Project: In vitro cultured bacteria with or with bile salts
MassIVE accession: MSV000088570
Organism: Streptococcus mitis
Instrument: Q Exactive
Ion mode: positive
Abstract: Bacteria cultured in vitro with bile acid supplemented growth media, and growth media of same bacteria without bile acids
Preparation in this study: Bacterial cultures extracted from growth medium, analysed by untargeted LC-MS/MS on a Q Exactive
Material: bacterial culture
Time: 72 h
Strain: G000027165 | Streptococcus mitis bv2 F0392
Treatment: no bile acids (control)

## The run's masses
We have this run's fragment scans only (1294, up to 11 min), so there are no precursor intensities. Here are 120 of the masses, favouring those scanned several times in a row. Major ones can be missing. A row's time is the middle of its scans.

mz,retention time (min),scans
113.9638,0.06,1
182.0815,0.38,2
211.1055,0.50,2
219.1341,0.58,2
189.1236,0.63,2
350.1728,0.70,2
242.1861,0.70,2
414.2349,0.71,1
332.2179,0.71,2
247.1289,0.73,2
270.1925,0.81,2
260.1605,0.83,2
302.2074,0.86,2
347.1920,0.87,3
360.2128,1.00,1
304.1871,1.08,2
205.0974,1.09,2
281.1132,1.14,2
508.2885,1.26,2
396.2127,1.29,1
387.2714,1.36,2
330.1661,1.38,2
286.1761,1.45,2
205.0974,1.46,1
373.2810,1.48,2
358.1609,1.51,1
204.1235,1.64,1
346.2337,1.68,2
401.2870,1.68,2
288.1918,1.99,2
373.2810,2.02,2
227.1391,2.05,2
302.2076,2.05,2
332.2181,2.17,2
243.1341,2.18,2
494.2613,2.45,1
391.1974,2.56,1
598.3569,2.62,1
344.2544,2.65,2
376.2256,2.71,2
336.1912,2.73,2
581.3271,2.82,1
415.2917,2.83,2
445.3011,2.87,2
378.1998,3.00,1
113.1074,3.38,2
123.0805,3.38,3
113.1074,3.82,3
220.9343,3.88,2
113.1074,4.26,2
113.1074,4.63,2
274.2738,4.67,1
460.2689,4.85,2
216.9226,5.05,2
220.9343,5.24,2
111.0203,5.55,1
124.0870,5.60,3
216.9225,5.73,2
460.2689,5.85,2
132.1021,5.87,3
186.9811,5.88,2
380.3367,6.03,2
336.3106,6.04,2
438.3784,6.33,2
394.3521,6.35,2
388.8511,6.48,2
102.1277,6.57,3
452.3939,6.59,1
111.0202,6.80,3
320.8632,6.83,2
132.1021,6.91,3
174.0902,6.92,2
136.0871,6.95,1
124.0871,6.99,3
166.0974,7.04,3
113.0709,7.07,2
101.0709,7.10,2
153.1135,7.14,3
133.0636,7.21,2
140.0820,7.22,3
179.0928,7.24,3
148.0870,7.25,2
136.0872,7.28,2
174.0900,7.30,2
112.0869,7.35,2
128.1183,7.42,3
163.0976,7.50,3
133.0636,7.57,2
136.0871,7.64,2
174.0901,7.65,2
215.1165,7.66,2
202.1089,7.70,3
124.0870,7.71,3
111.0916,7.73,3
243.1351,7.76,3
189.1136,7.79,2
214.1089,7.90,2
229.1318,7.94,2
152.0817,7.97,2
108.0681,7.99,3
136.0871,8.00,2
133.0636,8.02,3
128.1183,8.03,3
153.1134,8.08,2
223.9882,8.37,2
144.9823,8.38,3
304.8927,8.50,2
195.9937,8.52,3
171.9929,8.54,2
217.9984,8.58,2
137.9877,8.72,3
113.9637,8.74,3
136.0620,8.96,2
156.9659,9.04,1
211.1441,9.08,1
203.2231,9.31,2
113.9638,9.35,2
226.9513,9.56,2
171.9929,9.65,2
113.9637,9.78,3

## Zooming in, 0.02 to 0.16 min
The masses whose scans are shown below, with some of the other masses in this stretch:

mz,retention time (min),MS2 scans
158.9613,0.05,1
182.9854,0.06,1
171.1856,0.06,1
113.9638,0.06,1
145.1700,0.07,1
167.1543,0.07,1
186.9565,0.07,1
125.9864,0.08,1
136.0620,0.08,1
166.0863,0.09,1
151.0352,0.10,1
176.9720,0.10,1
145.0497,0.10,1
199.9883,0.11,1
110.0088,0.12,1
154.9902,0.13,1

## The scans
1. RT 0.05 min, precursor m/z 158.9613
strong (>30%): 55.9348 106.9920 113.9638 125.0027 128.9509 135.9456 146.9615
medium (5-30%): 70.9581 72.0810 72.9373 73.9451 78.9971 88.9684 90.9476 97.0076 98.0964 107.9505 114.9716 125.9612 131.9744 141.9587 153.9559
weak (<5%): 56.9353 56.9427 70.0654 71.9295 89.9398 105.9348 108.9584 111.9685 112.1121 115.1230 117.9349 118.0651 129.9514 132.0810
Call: Reads as salt cluster ion.

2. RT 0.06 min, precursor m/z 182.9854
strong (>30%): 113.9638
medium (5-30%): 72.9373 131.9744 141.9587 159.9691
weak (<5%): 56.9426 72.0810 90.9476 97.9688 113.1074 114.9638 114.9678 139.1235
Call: Reads as inorganic or metal-containing ion.

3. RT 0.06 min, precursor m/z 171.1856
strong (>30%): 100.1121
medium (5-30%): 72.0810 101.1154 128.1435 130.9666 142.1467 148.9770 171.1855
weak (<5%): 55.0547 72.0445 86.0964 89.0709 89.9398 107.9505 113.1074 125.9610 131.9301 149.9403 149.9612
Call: Likely formula C10H22N2 ([M+H]+, ion C10H23N2+).
Candidates for C10H22N2 [M+H]+, with the chance of each:
- N,N,N',N'-tetraethylethene-1,2-diamine, CCN(C=CN(CC)CC)CC (0.17)
- something else (0.83)

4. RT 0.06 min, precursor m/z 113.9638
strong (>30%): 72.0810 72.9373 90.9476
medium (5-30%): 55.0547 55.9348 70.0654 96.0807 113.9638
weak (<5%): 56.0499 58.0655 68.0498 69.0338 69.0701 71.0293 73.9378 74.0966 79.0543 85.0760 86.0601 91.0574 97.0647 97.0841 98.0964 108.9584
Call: No annotation.

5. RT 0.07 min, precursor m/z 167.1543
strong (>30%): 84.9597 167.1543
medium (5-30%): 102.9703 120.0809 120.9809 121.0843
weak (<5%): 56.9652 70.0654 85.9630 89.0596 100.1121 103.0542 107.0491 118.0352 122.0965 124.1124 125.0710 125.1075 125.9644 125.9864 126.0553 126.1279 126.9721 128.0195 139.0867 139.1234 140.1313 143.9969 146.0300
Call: Tentative composition C10H19N2+. Possibly formed in the source. Much of the strong signal is not assigned to this ion.

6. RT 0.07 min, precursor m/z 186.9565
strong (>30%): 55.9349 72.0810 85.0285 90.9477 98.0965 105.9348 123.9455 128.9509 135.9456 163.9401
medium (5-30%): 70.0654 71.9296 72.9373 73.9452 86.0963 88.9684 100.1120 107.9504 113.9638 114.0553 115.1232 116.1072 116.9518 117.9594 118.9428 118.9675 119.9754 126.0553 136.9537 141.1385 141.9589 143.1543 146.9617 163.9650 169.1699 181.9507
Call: Reads as inorganic or metal-containing ion.

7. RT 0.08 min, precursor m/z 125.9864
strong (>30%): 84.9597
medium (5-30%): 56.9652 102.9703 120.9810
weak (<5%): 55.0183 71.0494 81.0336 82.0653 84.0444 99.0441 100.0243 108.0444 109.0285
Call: Probably not a sample metabolite as such: calcium adduct ion, CaC3H4NO2+.

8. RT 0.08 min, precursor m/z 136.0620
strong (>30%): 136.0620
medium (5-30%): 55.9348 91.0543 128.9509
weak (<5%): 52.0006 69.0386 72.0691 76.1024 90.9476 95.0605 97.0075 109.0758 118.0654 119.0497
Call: Tentative composition C5H6N5+.

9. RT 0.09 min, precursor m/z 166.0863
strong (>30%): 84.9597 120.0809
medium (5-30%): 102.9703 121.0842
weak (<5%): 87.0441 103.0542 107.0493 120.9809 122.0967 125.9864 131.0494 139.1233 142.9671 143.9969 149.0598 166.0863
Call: Neutral losses: CH2O2 to 120.0809. [M+H]+ of C9H11NO2; best candidate, uncertain: Phenylalanine, NC(Cc1ccccc1)C(=O)O.
Candidates for C9H11NO2 [M+H]+, with the chance of each:
- Phenylalanine, NC(Cc1ccccc1)C(=O)O (0.50)
- something else (0.50)

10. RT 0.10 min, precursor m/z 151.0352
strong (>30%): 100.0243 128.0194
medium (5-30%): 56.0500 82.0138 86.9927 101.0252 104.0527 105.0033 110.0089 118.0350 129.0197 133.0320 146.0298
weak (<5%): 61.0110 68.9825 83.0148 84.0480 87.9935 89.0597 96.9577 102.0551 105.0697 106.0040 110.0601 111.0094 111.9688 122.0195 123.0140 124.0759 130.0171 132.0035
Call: Probably not a sample metabolite as such: magnesium adduct ion, MgC5H7N2O2+.

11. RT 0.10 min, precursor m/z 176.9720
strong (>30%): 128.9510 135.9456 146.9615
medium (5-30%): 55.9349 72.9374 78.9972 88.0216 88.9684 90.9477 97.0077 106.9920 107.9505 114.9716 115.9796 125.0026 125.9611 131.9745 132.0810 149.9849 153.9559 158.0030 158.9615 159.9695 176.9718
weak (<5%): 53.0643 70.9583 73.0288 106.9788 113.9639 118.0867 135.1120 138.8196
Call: Reads as inorganic or metal-containing ion.

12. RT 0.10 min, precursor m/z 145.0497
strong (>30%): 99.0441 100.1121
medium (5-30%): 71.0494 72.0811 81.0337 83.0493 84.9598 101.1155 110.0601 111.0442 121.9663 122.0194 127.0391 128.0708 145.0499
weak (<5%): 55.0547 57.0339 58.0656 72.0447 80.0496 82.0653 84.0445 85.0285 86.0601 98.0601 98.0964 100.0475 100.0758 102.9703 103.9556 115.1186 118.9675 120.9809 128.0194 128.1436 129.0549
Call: Neutral losses: CH2O2 to 99.0441. Composition C6H9O4+; not identified further. Much of the strong signal is not assigned to this ion.

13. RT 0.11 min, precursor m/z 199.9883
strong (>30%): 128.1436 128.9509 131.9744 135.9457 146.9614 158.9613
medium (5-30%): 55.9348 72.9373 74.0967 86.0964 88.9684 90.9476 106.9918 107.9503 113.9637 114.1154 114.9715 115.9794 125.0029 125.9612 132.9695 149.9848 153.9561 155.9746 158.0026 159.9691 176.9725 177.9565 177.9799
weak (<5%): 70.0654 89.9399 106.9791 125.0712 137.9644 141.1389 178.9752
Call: Reads as inorganic or metal-containing ion.

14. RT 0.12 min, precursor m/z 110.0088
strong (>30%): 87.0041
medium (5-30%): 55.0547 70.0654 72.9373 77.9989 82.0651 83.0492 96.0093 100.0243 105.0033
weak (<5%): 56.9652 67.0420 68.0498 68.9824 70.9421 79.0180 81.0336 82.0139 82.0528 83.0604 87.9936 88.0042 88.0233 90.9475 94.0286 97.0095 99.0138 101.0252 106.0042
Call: Probably not a sample metabolite as such: magnesium adduct ion, MgC3H4NO2+.

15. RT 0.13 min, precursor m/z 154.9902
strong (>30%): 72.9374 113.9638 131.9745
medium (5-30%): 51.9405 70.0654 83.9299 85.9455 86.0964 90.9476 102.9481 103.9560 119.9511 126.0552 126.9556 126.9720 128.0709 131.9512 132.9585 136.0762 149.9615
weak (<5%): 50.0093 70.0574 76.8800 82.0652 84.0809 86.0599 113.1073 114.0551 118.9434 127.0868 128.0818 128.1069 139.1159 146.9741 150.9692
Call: Reads as inorganic or metal-containing ion.

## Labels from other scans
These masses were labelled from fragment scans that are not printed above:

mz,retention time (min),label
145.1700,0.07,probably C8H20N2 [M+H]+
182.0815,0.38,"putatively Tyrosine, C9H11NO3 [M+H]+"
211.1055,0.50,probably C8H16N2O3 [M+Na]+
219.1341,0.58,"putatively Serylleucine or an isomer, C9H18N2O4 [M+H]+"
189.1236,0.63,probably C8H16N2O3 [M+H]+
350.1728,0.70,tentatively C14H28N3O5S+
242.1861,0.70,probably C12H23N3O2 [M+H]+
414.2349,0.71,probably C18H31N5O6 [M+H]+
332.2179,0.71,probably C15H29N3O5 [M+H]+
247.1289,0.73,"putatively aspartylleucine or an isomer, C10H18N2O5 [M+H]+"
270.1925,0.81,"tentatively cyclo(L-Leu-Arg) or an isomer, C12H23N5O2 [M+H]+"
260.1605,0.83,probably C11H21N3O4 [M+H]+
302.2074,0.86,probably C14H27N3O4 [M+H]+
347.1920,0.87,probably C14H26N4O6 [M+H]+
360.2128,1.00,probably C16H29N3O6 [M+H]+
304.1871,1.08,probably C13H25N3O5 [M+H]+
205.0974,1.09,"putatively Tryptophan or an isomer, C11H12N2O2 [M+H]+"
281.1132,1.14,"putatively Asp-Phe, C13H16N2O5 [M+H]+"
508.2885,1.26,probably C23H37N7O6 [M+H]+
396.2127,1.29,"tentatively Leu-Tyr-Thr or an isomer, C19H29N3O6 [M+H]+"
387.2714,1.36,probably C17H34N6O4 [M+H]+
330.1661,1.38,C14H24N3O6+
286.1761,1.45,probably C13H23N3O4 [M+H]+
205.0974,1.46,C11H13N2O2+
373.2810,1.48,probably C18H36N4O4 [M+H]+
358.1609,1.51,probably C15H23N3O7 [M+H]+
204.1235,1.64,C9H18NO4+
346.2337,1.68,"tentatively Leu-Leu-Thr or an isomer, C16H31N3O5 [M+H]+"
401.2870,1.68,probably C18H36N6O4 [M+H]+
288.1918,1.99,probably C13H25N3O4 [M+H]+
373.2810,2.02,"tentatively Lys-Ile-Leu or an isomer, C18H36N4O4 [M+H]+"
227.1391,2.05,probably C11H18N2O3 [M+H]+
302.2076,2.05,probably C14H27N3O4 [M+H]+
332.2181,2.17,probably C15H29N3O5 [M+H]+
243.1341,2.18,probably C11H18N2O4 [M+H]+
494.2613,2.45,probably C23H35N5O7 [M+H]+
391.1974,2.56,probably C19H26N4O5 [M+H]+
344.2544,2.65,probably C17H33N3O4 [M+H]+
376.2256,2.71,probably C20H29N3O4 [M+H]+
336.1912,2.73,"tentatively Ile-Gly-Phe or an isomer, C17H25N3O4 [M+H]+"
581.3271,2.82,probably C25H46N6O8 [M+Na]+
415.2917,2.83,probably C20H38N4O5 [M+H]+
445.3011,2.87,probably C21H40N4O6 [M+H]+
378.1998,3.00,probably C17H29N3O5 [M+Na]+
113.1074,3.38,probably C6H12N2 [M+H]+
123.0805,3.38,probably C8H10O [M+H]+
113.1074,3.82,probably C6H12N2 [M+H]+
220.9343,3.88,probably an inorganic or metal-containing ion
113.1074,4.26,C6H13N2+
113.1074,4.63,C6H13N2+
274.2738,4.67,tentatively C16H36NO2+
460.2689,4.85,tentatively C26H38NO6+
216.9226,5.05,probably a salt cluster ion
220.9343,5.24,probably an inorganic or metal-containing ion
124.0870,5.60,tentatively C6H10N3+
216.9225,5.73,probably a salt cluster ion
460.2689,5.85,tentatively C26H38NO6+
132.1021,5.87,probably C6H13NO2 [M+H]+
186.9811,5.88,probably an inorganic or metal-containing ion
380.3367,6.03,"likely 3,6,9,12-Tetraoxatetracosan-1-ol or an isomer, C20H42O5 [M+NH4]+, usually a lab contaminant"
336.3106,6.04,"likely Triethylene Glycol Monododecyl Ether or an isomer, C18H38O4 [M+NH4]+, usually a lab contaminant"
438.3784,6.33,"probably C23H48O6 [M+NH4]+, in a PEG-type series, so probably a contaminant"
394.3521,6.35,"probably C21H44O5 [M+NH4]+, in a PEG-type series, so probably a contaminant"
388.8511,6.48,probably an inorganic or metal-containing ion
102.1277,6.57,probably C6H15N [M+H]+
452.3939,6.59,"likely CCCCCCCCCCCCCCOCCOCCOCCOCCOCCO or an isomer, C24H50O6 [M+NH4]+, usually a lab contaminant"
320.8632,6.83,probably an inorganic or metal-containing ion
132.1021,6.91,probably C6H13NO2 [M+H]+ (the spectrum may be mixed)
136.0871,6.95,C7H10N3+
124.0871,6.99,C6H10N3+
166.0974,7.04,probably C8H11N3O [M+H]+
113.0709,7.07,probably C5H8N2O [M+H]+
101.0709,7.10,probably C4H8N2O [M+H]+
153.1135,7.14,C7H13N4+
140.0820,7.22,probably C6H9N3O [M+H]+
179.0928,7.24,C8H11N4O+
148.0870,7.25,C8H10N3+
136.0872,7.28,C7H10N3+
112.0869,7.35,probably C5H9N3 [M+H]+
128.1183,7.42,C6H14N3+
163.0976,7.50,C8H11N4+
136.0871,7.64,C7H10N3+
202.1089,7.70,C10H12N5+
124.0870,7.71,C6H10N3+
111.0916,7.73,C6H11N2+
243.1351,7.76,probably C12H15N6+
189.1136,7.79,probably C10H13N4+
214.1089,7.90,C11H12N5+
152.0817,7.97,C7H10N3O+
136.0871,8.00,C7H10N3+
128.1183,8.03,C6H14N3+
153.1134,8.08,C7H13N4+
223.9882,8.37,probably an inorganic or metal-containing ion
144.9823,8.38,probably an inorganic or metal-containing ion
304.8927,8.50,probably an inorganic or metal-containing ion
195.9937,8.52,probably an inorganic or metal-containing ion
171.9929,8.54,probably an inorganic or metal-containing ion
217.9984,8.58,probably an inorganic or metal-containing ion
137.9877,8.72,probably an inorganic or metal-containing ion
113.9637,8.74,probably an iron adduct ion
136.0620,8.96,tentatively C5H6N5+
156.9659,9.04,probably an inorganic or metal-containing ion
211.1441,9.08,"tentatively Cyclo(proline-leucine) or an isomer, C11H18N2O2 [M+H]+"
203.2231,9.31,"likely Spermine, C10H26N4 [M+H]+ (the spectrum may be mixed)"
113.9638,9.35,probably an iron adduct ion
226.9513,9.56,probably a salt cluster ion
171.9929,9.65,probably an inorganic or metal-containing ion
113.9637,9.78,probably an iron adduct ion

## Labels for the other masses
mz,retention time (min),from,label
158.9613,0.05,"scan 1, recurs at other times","probably a salt cluster ion (perhaps background, or a peak's tail)"
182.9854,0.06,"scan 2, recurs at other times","probably an inorganic or metal-containing ion (perhaps background, or a peak's tail)"
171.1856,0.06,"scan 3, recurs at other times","probably C10H22N2 [M+H]+ (perhaps background, or a peak's tail)"
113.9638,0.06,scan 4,unknown
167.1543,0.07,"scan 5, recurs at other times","tentatively C10H19N2+ (the spectrum may be mixed) (perhaps background, or a peak's tail)"
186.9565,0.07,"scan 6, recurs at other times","probably an inorganic or metal-containing ion (perhaps background, or a peak's tail)"
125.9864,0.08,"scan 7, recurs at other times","probably a calcium adduct ion (perhaps background, or a peak's tail)"
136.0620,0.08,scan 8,tentatively C5H6N5+
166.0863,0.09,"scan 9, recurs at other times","tentatively Phenylalanine, C9H11NO2 [M+H]+ (perhaps background, or a peak's tail)"
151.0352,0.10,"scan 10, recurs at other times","probably a magnesium adduct ion (perhaps background, or a peak's tail)"
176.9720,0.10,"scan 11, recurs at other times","probably an inorganic or metal-containing ion (perhaps background, or a peak's tail)"
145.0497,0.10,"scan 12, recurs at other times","probably C6H9O4+ (the spectrum may be mixed) (perhaps background, or a peak's tail)"
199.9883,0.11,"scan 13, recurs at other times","probably an inorganic or metal-containing ion (perhaps background, or a peak's tail)"
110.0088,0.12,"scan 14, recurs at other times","probably a magnesium adduct ion (perhaps background, or a peak's tail)"
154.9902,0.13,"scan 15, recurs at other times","probably an inorganic or metal-containing ion (perhaps background, or a peak's tail)"
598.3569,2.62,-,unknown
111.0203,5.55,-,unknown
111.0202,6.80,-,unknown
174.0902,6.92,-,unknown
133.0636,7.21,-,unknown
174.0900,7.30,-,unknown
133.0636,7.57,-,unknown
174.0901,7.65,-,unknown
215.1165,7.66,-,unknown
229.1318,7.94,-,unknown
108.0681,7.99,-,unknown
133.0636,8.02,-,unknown